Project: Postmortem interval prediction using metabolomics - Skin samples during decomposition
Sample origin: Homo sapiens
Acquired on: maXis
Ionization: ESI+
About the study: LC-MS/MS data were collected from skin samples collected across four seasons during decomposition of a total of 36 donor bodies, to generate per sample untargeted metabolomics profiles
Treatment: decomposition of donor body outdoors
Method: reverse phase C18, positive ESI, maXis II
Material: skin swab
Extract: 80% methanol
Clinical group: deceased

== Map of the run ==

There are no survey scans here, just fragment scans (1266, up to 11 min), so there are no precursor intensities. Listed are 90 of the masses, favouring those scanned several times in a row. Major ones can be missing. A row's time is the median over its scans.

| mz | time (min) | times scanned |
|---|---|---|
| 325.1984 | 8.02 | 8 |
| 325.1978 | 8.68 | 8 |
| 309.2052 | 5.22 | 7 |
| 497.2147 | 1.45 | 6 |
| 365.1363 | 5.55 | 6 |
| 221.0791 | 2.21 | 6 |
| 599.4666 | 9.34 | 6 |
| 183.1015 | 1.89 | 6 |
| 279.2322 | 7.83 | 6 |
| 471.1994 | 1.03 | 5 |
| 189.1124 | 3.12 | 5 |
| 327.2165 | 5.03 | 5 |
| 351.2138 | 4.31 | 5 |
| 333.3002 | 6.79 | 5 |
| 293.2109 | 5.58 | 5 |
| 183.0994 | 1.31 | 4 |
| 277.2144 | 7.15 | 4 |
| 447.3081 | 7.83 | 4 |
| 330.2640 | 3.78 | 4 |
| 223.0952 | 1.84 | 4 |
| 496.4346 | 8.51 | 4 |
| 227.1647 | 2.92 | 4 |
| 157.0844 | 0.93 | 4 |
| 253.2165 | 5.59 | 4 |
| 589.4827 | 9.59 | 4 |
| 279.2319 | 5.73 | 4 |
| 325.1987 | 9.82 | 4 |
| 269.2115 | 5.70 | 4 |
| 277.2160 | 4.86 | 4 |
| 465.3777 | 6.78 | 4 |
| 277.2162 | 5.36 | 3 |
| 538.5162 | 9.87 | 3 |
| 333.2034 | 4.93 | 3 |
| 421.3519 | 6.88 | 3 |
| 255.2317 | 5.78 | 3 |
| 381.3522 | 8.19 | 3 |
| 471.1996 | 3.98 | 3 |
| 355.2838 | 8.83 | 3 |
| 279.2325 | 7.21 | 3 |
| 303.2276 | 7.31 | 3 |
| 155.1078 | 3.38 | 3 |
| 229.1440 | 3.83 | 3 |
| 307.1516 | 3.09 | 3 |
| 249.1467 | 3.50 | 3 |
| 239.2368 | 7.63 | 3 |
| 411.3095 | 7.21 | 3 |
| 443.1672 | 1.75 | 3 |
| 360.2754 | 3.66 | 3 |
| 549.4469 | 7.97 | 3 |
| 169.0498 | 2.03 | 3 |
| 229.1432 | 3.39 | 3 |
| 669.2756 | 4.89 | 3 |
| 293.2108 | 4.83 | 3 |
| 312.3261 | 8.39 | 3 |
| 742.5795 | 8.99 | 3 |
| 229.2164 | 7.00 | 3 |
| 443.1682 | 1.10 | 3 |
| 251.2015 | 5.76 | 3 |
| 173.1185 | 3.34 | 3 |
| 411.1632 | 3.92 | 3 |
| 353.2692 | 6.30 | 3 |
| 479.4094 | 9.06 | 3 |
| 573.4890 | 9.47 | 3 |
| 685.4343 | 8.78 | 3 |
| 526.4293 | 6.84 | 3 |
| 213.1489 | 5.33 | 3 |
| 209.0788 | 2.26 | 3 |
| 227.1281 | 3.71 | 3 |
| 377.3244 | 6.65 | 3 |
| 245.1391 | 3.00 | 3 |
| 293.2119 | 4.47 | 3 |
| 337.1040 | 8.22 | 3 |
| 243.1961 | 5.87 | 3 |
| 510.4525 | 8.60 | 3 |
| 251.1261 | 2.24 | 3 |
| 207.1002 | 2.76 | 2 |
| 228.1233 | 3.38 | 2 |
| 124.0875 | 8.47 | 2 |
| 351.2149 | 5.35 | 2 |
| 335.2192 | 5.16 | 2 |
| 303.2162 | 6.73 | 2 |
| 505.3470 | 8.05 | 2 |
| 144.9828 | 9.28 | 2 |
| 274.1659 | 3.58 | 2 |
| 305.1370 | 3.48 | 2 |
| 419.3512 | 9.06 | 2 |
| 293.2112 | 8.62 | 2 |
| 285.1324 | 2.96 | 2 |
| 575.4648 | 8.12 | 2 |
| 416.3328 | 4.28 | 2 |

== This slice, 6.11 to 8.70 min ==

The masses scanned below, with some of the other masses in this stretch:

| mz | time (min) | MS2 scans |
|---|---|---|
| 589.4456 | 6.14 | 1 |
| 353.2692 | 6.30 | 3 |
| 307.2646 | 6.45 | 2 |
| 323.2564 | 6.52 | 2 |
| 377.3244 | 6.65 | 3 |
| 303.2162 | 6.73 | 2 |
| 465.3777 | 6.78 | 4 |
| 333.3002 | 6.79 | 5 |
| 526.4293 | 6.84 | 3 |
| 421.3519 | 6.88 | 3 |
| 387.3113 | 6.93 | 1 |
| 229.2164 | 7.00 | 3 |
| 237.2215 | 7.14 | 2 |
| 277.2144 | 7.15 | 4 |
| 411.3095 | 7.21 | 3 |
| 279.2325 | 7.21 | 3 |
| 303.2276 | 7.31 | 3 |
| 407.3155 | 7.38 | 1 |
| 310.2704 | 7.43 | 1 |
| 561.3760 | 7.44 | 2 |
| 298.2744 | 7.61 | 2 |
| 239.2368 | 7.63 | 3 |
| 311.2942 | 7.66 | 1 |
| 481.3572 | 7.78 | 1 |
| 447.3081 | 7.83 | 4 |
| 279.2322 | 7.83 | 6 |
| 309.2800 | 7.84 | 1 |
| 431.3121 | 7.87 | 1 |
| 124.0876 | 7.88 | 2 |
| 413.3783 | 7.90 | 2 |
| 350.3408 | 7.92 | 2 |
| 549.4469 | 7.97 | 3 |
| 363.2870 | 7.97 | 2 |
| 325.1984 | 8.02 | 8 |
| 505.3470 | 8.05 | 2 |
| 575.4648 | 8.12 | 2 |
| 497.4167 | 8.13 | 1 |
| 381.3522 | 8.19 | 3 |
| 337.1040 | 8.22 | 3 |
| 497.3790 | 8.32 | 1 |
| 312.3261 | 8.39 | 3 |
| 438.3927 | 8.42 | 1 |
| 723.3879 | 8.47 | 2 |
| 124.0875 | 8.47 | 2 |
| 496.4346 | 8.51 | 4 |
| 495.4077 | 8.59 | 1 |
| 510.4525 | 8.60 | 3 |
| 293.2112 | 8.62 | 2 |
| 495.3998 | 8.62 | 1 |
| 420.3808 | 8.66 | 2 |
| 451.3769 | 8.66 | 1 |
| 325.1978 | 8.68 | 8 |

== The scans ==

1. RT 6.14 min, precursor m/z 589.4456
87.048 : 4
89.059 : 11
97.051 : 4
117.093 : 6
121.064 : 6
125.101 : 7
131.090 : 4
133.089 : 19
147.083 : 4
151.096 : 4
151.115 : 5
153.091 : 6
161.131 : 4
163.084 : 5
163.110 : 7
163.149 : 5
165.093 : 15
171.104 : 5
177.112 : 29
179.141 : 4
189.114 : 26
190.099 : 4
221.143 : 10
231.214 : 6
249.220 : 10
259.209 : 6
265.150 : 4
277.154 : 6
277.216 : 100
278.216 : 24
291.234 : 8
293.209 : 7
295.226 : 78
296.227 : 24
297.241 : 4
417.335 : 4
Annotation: Tentative composition C36H61O6+. Another ion of the same compound would help confirm this. (p = 0.82).
Assigned peaks: 117.093: C6H13O2+ | 121.064: C8H9O+ | 151.096: C6H15O4+ | 153.091: C9H13O2+ | 161.131: C12H17+ | 163.149: C12H19+ | 189.114: C9H17O4+ | 249.220: C17H29O+ | 259.209: C18H27O+ | 277.216: C18H29O2+ | 291.234: C19H31O2+ | 293.209: C18H29O3+ | 295.226: C18H31O3+ | 417.335: C27H45O3+

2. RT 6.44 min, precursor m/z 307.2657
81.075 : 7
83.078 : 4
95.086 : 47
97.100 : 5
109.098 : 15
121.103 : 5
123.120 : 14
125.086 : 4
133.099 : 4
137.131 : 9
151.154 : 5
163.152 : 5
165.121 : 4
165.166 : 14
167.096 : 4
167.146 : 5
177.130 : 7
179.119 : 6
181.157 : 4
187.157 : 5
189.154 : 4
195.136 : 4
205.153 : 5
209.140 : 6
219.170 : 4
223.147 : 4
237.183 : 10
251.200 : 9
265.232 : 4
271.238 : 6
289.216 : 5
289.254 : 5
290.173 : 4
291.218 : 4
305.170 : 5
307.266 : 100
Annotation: Tentative composition C20H35O2+. This scan alone may not settle the call. (p = 0.88).
Assigned peaks: 95.086: C7H11+ | 97.100: C7H13+ | 137.131: C10H17+ | 165.166: C12H21+ | 181.157: C12H21O+ | 195.136: C12H19O2+ | 237.183: C15H25O2+ | 251.200: C16H27O2+ | 289.254: C20H33O+ | 307.266: precursor

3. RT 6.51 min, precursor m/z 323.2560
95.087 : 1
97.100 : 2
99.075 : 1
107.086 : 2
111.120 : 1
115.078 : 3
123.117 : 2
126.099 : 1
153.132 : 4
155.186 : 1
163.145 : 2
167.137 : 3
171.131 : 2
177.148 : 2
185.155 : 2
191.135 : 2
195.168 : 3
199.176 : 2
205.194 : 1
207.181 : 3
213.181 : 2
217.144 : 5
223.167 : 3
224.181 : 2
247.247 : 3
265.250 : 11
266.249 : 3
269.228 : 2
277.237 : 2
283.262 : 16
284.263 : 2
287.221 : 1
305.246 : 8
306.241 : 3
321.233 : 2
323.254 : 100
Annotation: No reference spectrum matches. Formula candidates: C20H35O3+ 0.83. Under C20H35O3+: peaks explained: 305.246 C20H33O2+, 269.228 C20H29+, 265.250 C18H33O+, 223.167 C14H23O2+, 205.194 C15H25+, 185.155 C11H21O2+, 177.148 C9H21O3+, 123.117 C9H15+, 107.086 C8H11+, 97.100 C7H13+, 95.087 C7H11+. Neutral losses: H2O to 305.246.

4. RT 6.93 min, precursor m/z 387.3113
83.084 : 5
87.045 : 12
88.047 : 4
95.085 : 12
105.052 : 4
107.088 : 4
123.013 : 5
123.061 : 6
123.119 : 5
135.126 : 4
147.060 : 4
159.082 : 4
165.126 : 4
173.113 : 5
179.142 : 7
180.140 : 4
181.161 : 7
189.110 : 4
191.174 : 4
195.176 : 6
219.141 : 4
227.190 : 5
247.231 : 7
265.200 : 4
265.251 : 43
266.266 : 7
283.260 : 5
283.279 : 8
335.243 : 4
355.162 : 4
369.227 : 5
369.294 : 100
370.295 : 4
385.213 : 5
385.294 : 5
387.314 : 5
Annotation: Tentative composition C22H43O5+. This scan alone may not settle the call. Much of the strong signal is not assigned to this ion.

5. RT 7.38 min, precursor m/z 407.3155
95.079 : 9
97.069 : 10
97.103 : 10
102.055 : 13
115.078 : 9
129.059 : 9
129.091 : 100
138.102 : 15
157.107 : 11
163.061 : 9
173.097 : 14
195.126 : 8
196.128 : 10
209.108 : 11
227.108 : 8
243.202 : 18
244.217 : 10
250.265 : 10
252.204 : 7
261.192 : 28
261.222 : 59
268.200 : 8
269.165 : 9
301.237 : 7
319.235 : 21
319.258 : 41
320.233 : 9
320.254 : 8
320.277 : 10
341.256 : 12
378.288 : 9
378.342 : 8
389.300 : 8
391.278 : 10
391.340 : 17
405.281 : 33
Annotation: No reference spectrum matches. No confident formula. Fragments with one fitting formula: 102.055 C4H8NO2+, 97.103 C7H13+.

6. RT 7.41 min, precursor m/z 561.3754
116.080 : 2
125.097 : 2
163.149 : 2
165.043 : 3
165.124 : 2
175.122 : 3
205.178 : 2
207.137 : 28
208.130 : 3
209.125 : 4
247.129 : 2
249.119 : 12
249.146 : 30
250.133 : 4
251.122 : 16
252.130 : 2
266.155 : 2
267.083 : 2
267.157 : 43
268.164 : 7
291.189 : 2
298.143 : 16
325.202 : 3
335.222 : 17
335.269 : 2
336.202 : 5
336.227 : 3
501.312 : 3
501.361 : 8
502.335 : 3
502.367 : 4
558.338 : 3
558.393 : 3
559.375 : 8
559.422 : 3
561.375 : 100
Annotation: Tentative composition C31H54NaO7+. (p = 0.53).
Assigned peaks: 125.097: C8H13O+ | 163.149: C12H19+ | 165.124: C9H18NaO+ | 205.178: C11H25O3+ | 247.129: C13H20NaO3+ | 501.361: C31H49O5+ | 561.375: precursor

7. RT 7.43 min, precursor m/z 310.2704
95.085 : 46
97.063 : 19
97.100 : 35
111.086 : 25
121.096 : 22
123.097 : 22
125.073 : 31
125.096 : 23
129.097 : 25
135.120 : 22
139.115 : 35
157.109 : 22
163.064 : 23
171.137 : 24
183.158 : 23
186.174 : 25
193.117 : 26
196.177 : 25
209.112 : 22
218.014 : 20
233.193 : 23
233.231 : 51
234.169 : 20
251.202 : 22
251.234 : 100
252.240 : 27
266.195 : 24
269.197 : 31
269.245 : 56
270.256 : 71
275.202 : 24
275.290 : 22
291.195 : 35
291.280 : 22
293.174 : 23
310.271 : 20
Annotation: Tentative composition C19H36NO2+. This scan alone may not settle the call. Much of the strong signal is not assigned to this ion.

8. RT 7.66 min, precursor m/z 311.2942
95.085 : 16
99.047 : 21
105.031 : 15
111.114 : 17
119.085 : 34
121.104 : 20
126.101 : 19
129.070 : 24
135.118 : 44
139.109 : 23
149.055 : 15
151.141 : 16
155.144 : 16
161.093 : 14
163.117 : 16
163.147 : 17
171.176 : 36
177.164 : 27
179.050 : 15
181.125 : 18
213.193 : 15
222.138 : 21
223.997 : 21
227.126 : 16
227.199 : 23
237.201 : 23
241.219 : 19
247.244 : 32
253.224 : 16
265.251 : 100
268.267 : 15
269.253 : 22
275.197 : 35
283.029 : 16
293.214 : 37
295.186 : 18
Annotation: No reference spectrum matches. No confident formula. Neutral losses: C2H6O to 265.251. Fragments with one fitting formula: 171.176 C11H23O+.

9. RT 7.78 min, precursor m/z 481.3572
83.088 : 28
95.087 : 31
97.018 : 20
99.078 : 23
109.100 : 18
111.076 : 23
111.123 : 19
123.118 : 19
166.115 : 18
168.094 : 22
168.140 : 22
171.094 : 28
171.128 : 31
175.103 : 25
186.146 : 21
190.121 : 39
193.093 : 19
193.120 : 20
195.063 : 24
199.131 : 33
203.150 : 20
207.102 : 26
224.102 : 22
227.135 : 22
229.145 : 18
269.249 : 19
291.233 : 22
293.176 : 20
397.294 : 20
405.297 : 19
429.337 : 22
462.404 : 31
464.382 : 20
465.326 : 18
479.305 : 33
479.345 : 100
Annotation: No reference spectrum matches. No confident formula. Fragments with one fitting formula: 123.118 C9H15+, 95.087 C7H11+.

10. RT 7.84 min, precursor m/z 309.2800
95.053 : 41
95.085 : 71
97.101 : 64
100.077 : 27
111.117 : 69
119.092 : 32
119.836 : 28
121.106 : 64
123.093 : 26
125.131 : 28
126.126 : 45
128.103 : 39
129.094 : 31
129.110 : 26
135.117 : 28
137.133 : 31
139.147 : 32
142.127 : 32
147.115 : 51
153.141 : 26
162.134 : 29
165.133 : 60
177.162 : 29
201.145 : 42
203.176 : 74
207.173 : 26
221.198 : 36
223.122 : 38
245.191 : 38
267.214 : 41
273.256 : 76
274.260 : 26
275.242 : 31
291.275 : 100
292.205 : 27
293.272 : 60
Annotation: Tentative composition C20H37O2+. Much of the strong signal is not assigned to this ion.

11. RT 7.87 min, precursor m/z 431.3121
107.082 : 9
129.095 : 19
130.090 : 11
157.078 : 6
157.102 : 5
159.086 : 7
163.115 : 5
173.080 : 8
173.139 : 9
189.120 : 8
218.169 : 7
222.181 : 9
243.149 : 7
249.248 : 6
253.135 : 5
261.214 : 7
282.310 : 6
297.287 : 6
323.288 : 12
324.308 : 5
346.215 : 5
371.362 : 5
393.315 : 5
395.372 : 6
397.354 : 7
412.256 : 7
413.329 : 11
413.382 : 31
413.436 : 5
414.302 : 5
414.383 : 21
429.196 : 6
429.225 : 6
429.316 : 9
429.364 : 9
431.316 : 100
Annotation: Tentative composition C27H43O4+. The call may need more than this one scan.

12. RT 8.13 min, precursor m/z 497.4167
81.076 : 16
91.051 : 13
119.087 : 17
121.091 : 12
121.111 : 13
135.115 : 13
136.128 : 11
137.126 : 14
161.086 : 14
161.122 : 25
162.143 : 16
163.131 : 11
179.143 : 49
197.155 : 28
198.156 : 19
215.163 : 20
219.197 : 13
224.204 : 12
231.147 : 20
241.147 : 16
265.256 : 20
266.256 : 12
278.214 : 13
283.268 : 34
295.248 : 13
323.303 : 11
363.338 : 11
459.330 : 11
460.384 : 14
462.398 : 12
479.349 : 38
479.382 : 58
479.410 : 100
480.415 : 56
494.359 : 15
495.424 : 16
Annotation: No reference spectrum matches. No confident formula. Neutral losses: H2O to 479.410. Fragments with one fitting formula: 163.131 C8H19O3+.

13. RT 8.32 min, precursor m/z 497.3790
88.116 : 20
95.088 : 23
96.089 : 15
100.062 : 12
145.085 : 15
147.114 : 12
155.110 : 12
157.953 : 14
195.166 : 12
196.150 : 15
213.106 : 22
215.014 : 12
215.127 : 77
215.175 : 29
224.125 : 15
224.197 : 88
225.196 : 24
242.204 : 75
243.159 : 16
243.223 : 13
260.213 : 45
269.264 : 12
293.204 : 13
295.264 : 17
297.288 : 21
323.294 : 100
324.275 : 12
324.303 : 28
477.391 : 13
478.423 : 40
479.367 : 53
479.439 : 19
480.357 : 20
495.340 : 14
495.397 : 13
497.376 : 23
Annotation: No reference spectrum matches. No confident formula. Neutral losses: NH3 to 480.357, H2O to 479.367.

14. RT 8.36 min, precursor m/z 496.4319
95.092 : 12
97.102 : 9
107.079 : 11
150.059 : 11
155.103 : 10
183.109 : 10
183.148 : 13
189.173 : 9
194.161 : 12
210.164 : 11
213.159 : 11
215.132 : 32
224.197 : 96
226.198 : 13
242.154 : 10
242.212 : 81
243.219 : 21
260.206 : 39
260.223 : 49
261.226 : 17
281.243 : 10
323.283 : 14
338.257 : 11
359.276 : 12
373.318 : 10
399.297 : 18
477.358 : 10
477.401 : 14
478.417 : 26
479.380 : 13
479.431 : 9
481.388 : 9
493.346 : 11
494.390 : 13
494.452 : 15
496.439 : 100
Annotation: Tentative composition C30H58NO4+. This scan alone may not settle the call.

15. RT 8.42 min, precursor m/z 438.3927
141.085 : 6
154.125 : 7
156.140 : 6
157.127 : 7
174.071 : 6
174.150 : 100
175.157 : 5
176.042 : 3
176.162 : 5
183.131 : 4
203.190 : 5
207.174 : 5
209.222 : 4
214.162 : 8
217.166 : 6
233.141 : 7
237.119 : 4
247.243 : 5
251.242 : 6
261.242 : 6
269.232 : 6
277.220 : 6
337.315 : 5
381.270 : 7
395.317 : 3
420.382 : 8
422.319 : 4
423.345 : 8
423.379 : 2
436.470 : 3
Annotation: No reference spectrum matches. Formula candidates: C27H52NO3+ 0.86. The first would be C27H51NO3 as [M+H]+. Under C27H52NO3+: assigned product ions: 420.382 C27H50NO2+, 261.242 C15H33O3+, 247.243 C18H31+, 207.174 C14H23O+, 174.150 C9H20NO2+, 156.140 C9H18NO+.

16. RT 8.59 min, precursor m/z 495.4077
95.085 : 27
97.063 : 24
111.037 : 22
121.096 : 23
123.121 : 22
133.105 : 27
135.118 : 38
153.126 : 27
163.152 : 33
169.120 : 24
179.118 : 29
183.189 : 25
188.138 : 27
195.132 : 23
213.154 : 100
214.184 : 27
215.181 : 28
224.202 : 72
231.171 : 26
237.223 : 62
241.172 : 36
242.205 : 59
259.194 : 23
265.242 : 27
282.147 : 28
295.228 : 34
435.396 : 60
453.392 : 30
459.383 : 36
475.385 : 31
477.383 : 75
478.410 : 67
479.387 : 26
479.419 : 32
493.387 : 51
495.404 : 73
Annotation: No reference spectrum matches. No confident formula. Fragments with one fitting formula: 135.118 C10H15+, 121.096 C4H13N2O2+.

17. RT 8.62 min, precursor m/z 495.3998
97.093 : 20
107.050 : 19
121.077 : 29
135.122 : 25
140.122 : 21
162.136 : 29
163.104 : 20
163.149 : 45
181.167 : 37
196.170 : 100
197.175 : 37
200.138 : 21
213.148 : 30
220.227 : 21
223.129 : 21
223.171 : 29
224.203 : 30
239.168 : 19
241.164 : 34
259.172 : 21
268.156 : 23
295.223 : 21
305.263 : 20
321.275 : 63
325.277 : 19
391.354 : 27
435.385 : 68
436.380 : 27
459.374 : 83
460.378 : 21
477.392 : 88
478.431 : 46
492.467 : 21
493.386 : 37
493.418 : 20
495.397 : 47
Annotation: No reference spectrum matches. No confident formula. Neutral losses: H2O to 477.392. Fragments with one fitting formula: 163.149 C12H19+.

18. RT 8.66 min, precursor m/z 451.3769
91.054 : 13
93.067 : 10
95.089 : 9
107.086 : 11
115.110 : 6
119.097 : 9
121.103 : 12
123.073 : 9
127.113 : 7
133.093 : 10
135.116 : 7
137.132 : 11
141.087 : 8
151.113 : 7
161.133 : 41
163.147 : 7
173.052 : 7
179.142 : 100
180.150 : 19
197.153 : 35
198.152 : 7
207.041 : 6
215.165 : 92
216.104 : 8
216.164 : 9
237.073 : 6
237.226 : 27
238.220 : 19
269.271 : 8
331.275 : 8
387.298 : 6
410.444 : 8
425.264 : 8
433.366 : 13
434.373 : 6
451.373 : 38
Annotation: Tentative composition C28H51O4+. (p = 0.84).
Assigned peaks: 91.054: C7H7+ | 107.086: C8H11+ | 115.110: C7H15O+ | 121.103: C9H13+ | 127.113: C8H15O+ | 135.116: C10H15+ | 137.132: C10H17+ | 151.113: C10H15O+ | 161.133: C12H17+ | 163.147: C12H19+ | 179.142: C12H19O+ | 197.153: C12H21O2+ | 215.165: C12H23O3+ | 433.366: C28H49O3+ | 451.373: precursor

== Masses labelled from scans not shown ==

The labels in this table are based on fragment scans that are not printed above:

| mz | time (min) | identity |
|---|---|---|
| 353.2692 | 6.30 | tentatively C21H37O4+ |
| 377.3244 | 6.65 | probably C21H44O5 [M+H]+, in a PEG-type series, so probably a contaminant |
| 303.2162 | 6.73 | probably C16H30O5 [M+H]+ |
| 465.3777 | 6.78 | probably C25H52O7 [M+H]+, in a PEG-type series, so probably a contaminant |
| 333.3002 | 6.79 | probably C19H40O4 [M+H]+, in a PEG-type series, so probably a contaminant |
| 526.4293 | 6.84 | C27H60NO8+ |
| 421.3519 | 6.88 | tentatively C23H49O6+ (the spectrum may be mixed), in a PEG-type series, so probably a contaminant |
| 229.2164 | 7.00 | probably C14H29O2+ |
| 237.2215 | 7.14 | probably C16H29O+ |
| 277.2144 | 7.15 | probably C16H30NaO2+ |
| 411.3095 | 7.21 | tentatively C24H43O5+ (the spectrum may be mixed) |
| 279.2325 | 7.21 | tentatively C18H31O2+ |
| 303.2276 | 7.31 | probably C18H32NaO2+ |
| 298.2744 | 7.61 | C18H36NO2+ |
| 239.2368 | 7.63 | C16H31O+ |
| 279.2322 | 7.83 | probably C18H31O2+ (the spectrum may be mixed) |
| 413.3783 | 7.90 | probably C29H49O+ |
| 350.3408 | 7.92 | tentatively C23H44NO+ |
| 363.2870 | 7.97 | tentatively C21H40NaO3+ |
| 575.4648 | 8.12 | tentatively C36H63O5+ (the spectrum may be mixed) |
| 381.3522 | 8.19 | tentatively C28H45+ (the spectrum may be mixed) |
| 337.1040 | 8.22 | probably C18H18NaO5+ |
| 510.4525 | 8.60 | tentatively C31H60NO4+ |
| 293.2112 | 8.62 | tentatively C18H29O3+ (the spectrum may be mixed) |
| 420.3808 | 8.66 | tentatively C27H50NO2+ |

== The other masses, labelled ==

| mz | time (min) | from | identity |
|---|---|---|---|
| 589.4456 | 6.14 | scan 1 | tentatively C36H61O6+ |
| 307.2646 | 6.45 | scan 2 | tentatively C20H35O2+ |
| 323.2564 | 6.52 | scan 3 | unknown |
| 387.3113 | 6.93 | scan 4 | tentatively C22H43O5+ (the spectrum may be mixed) |
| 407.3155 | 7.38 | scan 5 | unknown |
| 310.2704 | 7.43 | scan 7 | tentatively C19H36NO2+ (the spectrum may be mixed) |
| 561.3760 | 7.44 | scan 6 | tentatively C31H54NaO7+ |
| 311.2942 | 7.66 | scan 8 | unknown |
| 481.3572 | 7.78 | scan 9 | unknown |
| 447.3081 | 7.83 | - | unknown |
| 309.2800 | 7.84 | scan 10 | tentatively C20H37O2+ (the spectrum may be mixed) |
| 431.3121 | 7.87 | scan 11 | tentatively C27H43O4+ |
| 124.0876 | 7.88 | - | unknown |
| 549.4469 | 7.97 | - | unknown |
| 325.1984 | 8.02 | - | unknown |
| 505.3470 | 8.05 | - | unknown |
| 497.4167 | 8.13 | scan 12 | unknown |
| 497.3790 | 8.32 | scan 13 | unknown |
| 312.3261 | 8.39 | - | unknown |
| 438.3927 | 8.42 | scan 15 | unknown |
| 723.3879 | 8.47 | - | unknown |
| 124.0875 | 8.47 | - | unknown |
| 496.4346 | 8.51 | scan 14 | tentatively C30H58NO4+ |
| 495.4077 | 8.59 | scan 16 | unknown |
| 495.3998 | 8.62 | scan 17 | unknown |
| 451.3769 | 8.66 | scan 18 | tentatively C28H51O4+ |
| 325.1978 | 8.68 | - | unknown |